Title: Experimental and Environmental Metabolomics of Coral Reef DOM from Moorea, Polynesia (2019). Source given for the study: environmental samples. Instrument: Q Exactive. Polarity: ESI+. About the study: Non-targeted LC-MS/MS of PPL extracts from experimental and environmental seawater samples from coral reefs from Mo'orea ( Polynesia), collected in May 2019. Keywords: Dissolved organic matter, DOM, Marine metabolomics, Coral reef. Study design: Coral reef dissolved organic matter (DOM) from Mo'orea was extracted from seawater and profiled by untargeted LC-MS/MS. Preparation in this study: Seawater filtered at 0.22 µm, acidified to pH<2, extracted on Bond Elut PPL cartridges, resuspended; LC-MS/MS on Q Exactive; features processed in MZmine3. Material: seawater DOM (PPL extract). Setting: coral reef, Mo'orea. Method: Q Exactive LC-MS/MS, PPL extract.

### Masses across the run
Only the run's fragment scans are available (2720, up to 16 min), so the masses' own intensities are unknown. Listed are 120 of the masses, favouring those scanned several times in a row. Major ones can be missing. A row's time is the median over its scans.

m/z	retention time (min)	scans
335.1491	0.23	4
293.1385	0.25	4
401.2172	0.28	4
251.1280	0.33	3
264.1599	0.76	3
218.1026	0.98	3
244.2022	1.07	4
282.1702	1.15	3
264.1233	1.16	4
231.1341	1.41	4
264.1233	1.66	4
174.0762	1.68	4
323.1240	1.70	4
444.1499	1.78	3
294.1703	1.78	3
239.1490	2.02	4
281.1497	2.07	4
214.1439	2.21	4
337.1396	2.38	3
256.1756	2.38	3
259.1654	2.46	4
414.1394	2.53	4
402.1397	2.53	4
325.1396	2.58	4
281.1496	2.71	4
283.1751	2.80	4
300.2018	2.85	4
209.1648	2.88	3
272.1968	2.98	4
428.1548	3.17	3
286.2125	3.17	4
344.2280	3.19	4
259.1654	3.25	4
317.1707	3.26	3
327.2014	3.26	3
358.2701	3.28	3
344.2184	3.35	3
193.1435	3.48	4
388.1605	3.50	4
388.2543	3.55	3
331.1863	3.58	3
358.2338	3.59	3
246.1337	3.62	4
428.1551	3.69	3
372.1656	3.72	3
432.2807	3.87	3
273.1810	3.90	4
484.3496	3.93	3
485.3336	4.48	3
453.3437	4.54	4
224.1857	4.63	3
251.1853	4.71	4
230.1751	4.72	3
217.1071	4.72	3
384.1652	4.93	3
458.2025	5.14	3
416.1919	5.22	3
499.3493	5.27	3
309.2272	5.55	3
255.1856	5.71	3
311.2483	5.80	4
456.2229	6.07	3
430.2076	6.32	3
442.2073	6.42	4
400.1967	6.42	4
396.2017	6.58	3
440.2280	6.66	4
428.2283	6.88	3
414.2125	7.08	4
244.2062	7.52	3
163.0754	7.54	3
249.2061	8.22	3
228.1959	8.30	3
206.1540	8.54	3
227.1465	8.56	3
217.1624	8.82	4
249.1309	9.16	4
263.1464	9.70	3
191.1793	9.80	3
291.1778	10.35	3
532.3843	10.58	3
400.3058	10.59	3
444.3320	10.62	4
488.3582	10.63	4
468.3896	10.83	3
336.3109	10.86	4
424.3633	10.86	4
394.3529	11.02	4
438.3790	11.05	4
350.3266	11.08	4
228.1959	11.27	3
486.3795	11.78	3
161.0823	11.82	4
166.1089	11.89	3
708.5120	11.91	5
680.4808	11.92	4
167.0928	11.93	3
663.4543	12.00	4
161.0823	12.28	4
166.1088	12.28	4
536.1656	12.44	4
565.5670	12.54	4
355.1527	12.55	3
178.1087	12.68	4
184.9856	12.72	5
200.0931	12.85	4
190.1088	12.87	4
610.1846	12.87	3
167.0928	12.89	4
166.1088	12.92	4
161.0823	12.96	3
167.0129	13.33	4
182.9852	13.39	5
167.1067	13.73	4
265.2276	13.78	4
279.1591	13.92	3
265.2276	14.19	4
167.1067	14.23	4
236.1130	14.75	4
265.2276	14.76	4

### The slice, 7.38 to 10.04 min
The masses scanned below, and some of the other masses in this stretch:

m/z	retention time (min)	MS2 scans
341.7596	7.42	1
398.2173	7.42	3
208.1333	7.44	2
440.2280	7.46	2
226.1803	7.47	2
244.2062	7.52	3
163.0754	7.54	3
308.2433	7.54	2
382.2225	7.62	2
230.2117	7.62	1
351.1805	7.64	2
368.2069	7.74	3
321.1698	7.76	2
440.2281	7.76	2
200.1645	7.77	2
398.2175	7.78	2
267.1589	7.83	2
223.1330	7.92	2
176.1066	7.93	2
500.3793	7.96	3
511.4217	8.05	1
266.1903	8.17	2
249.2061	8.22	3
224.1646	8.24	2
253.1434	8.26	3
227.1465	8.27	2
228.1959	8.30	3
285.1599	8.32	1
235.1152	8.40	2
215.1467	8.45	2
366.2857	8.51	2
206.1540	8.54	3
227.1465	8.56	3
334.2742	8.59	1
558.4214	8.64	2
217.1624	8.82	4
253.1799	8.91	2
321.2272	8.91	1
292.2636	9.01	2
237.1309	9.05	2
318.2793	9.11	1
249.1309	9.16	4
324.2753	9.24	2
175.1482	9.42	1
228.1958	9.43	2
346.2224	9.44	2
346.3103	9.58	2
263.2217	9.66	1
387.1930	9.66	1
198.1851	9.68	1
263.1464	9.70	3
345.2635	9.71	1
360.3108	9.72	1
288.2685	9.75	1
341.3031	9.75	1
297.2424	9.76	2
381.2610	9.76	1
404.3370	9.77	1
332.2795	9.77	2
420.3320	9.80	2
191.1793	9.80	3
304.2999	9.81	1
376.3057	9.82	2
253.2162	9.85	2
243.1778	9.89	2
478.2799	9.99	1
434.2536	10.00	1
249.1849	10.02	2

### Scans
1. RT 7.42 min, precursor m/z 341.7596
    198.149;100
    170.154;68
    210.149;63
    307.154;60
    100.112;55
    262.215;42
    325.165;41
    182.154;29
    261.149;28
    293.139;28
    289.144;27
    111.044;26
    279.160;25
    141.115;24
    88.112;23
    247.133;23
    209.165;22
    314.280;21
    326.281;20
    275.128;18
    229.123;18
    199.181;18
By mass alone: 111.044 C6H7O2+, 100.112 C6H14N+, 88.112 C5H14N+.

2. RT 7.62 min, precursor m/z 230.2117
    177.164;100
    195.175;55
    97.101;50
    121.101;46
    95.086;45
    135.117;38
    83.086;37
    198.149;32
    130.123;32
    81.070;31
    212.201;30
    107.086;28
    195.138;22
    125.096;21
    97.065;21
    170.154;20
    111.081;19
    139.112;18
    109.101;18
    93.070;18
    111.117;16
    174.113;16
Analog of delta-Tridecalactone (CCCCCCCCC1CCCC(=O)O1); mass difference +17.0265, +H3N. That gives C13H28NO2+. The formula is firmer than the structure.
Fragment ions:
81.070 C6H9+
83.086 C6H11+
93.070 C7H9+
95.086 C7H11+
97.101 C7H13+
107.086 C8H11+
109.101 C8H13+
111.117 C8H15+
121.101 C9H13+
125.096 C8H13O+
130.123 C7H16NO+
135.117 C10H15+
170.154 C10H20NO+ (C3H8O lost)
177.164 C13H21+ (2 H2O + NH3 lost)
195.175 C13H23O+ (H2O + NH3 lost)
212.201 C13H26NO+ (H2O lost)

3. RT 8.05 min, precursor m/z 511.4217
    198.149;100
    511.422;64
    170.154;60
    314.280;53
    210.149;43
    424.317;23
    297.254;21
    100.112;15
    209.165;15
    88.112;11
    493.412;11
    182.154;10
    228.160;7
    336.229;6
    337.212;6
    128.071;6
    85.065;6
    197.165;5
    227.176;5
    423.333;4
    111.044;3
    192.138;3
Likely formula C28H54N4O4 ([M+H]+, ion C28H55N4O4+).
Ranked candidates for C28H54N4O4 [M+H]+:
CCCCCNC(=O)CCCCC(=O)NCCCCCCNC(=O)CCCCC(=O)NCCCCC (in silico), p=0.17
none of these, p=0.83
Fragment ions:
85.065 C5H9O+
88.112 C5H14N+
100.112 C6H14N+
128.071 C6H10NO2+
170.154 C10H20NO+
182.154 C11H20NO+
197.165 C11H21N2O+
198.149 C11H20NO2+
209.165 C12H21N2O+
210.149 C12H20NO2+
227.176 C12H23N2O2+
228.160 C12H22NO3+
297.254 C17H33N2O2+
314.280 C17H36N3O2+
423.333 C23H43N4O3+ (C5H12O lost)
424.317 C23H42N3O4+ (C5H13N lost)
493.412 C28H53N4O3+ (H2O lost)
511.422 precursor

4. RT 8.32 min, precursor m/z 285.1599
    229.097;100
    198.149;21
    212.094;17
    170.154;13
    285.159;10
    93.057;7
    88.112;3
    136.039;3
Likely formula C17H20N2O2 ([M+H]+, ion C17H21N2O2+).
Fragment ions:
212.094 C13H12N2O+•
229.097 C13H13N2O2+ (C4H8 lost)
285.159 precursor

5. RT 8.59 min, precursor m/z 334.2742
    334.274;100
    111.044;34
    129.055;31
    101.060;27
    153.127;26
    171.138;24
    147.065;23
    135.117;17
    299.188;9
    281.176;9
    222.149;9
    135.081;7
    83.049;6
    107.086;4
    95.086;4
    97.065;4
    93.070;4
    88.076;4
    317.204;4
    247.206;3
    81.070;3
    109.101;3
Likely formula C21H35NO2 ([M+H]+, ion C21H36NO2+). Likely class: Benzene and substituted derivatives.
Fragment ions:
81.070 C6H9+
83.049 C5H7O+
88.076 C4H10NO+
93.070 C7H9+
95.086 C7H11+
97.065 C6H9O+
101.060 C5H9O2+
107.086 C8H11+
109.101 C8H13+
111.044 C6H7O2+
135.081 C9H11O+
135.117 C10H15+
153.127 C10H17O+
171.138 C10H19O2+
222.149 C13H20NO2+
247.206 C17H27O+ (C4H9NO lost)
334.274 precursor

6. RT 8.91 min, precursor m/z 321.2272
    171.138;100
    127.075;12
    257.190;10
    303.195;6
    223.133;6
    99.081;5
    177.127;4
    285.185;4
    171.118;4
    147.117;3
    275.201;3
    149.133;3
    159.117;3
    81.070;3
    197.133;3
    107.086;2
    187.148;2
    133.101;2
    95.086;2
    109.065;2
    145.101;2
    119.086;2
Likely formula C16H32O6 ([M+H]+, ion C16H33O6+).
Ranked candidates for C16H32O6 [M+H]+:
2-[2-[2-(2-hydroxyethoxy)ethoxy]ethoxy]ethyl octanoate, CCCCCCCC(=O)OCCOCCOCCOCCO, p=0.24
none of these, p=0.76
Fragment ions:
99.081 C6H11O+
127.075 C7H11O2+
171.138 C10H19O2+
223.133 C13H19O3+

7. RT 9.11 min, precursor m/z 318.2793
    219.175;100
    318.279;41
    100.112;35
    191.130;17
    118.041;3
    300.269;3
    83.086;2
Ion formula C21H36NO+; adduct and structure open.
Fragment ions:
100.112 C6H14N+
191.130 C12H17NO+•
219.175 C15H23O+ (C6H13N lost)
318.279 precursor

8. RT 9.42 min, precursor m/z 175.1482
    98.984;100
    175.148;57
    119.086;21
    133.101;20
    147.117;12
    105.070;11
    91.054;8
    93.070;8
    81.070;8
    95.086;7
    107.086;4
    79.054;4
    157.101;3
Ion formula C13H19+; adduct and structure open. Possibly formed in the source.

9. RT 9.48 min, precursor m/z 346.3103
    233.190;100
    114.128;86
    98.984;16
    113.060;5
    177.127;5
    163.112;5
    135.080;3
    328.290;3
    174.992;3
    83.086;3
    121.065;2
Ranked ion formulas (unconfirmed): C23H40NO+ 0.80. If right, neutral C23H39NO, [M+H]+. Under C23H40NO+: fragments: 233.190 C16H25O+, 177.127 C12H17O+, 163.112 C11H15O+, 114.128 C7H16N+.

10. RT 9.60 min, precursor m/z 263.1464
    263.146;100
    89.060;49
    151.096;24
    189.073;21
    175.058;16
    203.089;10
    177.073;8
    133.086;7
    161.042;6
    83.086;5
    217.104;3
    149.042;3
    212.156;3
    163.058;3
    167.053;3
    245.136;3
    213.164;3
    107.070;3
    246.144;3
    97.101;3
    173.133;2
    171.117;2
Tentative composition C16H23OS+. A better scan would help confirm this.

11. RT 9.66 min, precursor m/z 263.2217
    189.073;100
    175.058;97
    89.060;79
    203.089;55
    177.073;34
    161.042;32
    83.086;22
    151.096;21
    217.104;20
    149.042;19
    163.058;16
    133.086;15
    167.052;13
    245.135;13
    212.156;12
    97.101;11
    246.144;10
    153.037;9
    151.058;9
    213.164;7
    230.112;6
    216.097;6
Likely formula C14H30O4 ([M+H]+, ion C14H31O4+).

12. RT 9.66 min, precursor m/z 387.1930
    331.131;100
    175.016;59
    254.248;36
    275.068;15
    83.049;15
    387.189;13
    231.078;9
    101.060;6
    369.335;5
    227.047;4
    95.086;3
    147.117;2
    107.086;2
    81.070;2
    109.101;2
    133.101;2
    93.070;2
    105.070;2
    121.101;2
Likely formula C21H26N2O5 ([M+H]+, ion C21H27N2O5+).

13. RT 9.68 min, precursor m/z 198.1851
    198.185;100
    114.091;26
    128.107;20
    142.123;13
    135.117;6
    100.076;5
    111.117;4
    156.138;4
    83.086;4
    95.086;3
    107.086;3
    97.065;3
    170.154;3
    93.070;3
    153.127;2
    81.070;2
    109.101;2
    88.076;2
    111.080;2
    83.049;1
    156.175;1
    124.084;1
A weak lead: FA 10:1 amide of dimethylamine, C12H23NO, [M+H]+.
Fragment ions:
81.070 C6H9+
83.049 C5H7O+
83.086 C6H11+
88.076 C4H10NO+
93.070 C7H9+
95.086 C7H11+
97.065 C6H9O+
100.076 C5H10NO+ (C7H14 lost)
107.086 C8H11+
109.101 C8H13+ (C4H11NO lost)
111.080 C7H11O+ (C5H13N lost)
111.117 C8H15+ (C4H9NO lost)
114.091 C6H12NO+ (C6H12 lost)
128.107 C7H14NO+ (C5H10 lost)
135.117 C10H15+
142.123 C8H16NO+ (C4H8 lost)
153.127 C10H17O+ (C2H7N lost)
156.138 C9H18NO+ (C3H6 lost)
156.175 C10H22N+ (C2H2O lost)
170.154 C10H20NO+ (C2H4 lost)
198.185 precursor

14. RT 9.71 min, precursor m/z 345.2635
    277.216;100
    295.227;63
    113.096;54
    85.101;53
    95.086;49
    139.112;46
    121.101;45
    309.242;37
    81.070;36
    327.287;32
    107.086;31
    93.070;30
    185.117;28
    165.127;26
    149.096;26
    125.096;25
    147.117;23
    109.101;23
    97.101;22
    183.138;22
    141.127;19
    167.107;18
A weak lead: FA 18:1;O3 methyl ester, C19H36O5, [M+H]+.
Fragment ions:
81.070 C6H9+
85.101 C6H13+
93.070 C7H9+
95.086 C7H11+
97.101 C7H13+
107.086 C8H11+
109.101 C8H13+
113.096 C7H13O+
121.101 C9H13+
125.096 C8H13O+
139.112 C9H15O+
141.127 C9H17O+
147.117 C11H15+
149.096 C10H13O+
165.127 C11H17O+
167.107 C10H15O2+
183.138 C11H19O2+
185.117 C10H17O3+
277.216 C18H29O2+
295.227 C18H31O3+
309.242 C19H33O3+ (2 H2O lost)

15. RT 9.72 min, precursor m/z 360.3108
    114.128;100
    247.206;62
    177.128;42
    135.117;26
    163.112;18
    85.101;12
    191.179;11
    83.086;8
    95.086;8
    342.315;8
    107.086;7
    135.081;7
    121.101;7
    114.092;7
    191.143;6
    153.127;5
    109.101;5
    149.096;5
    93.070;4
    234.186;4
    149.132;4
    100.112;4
Tentative composition C20H42NO4+. A better scan would help confirm this.
Fragment ions:
83.086 C6H11+
85.101 C6H13+
93.070 C7H9+
95.086 C7H11+
107.086 C8H11+
109.101 C8H13+
121.101 C9H13+
135.081 C9H11O+
135.117 C10H15+
149.096 C10H13O+
149.132 C11H17+
153.127 C10H17O+
163.112 C11H15O+
177.128 C12H17O+
191.143 C13H19O+
191.179 C14H23+
247.206 C17H27O+

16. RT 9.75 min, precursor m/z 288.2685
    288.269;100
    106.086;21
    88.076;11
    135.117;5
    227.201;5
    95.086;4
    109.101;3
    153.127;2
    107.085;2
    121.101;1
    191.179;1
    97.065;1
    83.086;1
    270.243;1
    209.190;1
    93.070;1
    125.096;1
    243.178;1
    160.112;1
Tentative composition C20H34N+. Another ion of the same compound would help confirm this.

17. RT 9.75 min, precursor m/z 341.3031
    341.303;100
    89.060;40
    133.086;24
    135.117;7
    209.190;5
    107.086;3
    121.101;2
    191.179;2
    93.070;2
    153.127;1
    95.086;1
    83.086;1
By mass alone: 135.117 C10H15+, 133.086 C6H13O3+, 107.086 C8H11+, 89.060 C4H9O2+. Possible markers: 133.086 (polyethylene glycol unit), 89.060 (polyethylene glycol unit).

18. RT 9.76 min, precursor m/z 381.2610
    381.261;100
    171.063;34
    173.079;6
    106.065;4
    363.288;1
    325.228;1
Likely formula C20H38O5 ([M+Na]+, ion C20H38NaO5+). Another ion of the same compound would help confirm this.
Fragment ions:
171.063 C6H12NaO4+
173.079 C6H14NaO4+
381.261 precursor

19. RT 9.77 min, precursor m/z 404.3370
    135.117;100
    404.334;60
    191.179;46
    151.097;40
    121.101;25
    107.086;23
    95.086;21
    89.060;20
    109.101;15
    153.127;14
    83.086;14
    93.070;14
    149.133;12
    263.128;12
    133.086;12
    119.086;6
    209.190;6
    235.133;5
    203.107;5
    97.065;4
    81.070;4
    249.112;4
Ranked ion formulas (unconfirmed): C22H46NO5+ 0.82. Under C22H46NO5+: fragments: 209.190 C14H25O+, 191.179 C14H23+, 153.127 C10H17O+, 151.097 C6H15O4+, 149.133 C11H17+, 135.117 C10H15+, 121.101 C9H13+, 119.086 C9H11+, 109.101 C8H13+, 107.086 C8H11+, 97.065 C6H9O+, 95.086 C7H11+, 93.070 C7H9+, 83.086 C6H11+.

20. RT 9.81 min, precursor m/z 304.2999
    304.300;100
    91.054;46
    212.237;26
Benzododecinium, CCCCCCCCCCCC[N+](C)(C)Cc1ccccc1 or a close isomer (C21H38N, [M]+).
Fragment ions:
91.054 C7H7+
212.237 C14H30N+ (C7H8 lost)
304.300 precursor

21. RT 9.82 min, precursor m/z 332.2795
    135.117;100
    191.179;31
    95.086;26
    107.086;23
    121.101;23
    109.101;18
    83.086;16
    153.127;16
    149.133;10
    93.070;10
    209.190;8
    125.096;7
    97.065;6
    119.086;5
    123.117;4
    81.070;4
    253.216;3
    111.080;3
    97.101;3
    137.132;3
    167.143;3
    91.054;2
Likely formula C18H34O4 ([M+NH4]+, ion C18H38NO4+).
Ranked candidates for C18H34O4 [M+NH4]+:
CC(C)CC(C)(C#CC(C)(CC(C)C)OCCO)OCCO, p=0.29
none of these, p=0.71
Fragment ions:
83.086 C6H11+
93.070 C7H9+
95.086 C7H11+
97.065 C6H9O+
107.086 C8H11+
109.101 C8H13+
119.086 C9H11+
121.101 C9H13+
125.096 C8H13O+
135.117 C10H15+
149.133 C11H17+
153.127 C10H17O+

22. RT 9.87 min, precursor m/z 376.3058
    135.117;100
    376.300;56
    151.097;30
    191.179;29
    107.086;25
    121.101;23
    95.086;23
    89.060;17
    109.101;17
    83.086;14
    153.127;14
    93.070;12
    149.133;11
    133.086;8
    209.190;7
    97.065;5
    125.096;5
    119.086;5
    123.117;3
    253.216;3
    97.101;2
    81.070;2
Comes out with scan 18, and the two masses fit one molecule, C20H38O5, as [M+Na]+ there and [M+NH4]+ here. Going by this scan only: Ranked ion formulas (unconfirmed): C20H42NO5+ 0.81. Under C20H42NO5+: peaks explained: 191.179 C14H23+, 153.127 C10H17O+, 151.097 C6H15O4+, 149.133 C11H17+, 135.117 C10H15+, 125.096 C8H13O+, 121.101 C9H13+, 119.086 C9H11+, 109.101 C8H13+, 107.086 C8H11+, 97.065 C6H9O+, 95.086 C7H11+, 93.070 C7H9+, 83.086 C6H11+.

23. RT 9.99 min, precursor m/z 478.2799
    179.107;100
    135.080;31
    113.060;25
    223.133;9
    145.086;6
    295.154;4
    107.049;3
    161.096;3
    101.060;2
Ion formula C26H40NO7+; adduct and structure open.
Fragment ions:
113.060 C6H9O2+
135.080 C9H11O+
145.086 C7H13O3+
179.107 C11H15O2+
223.133 C13H19O3+
295.154 C16H23O5+

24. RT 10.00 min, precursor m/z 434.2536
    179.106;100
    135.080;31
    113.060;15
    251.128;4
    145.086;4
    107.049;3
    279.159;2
Likely formula C24H32O6 ([M+NH4]+, ion C24H36NO6+). Likely class: Benzene and substituted derivatives.
Fragment ions:
113.060 C6H9O2+
135.080 C9H11O+
145.086 C7H13O3+
179.106 C11H15O2+
251.128 C14H19O4+

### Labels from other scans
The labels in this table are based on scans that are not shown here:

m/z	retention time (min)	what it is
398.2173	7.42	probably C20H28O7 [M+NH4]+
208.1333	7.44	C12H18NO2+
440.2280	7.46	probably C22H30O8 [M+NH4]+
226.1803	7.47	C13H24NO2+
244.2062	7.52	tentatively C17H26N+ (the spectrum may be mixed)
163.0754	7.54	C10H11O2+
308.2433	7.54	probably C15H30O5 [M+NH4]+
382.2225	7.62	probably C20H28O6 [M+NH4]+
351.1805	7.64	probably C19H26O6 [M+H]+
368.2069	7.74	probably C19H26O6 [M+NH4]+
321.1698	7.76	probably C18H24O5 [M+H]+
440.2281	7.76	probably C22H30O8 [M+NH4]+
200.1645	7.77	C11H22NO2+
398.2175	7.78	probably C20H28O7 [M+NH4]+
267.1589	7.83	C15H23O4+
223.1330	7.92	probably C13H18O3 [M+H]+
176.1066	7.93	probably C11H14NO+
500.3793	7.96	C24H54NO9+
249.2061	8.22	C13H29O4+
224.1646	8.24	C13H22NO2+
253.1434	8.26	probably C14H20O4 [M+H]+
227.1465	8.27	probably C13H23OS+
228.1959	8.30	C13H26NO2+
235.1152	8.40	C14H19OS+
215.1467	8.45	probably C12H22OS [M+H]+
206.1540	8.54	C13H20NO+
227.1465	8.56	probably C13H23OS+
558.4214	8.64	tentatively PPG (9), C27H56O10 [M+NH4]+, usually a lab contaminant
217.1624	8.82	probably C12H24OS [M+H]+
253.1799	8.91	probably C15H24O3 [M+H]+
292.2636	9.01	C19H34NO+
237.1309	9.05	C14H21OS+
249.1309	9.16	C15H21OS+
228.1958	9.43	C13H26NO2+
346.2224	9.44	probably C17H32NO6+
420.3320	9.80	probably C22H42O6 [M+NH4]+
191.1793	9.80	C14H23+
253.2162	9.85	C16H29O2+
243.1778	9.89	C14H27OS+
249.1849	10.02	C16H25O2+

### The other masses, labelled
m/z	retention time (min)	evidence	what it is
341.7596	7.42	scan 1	unknown
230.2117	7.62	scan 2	C13H28NO2+
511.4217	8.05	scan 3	probably C28H54N4O4 [M+H]+
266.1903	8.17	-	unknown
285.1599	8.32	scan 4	probably C17H20N2O2 [M+H]+
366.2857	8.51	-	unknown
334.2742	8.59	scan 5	probably C21H35NO2 [M+H]+
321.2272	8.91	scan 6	probably C16H32O6 [M+H]+
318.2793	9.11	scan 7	C21H36NO+
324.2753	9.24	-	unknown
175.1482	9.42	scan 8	probably C13H19+
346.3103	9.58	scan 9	unknown
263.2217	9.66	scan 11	probably C14H30O4 [M+H]+
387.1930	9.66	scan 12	probably C21H26N2O5 [M+H]+
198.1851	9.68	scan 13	tentatively FA 10:1 amide of dimethylamine, C12H23NO [M+H]+, usually a lab contaminant
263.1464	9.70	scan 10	tentatively C16H23OS+
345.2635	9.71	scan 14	tentatively FA 18:1;O3 methyl ester, C19H36O5 [M+H]+
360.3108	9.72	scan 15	tentatively C20H42NO4+
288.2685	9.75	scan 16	tentatively C20H34N+
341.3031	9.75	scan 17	unknown
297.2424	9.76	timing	probably [M+H-H2O]+ of the molecule that gives 332.2795 (C18H34O4)
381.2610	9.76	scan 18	probably C20H38O5 [M+Na]+
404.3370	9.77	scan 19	unknown
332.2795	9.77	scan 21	probably C18H34O4 [M+NH4]+
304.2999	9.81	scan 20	Benzododecinium or an isomer, C21H38N [M]+, usually a lab contaminant
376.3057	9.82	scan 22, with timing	probably [M+NH4]+ of the molecule that gives 381.2610 (C20H38O5)
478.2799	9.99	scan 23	C26H40NO7+
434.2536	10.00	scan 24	probably C24H32O6 [M+NH4]+

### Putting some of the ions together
- At 9.76 min, 2 masses probably come from one molecule, C20H38O5: 381.2610 [M+Na]+ and 376.3057 [M+NH4]+.
- At 9.77 min, 2 masses probably come from one molecule, C18H34O4: 332.2795 [M+NH4]+ and 297.2424 [M+H-H2O]+.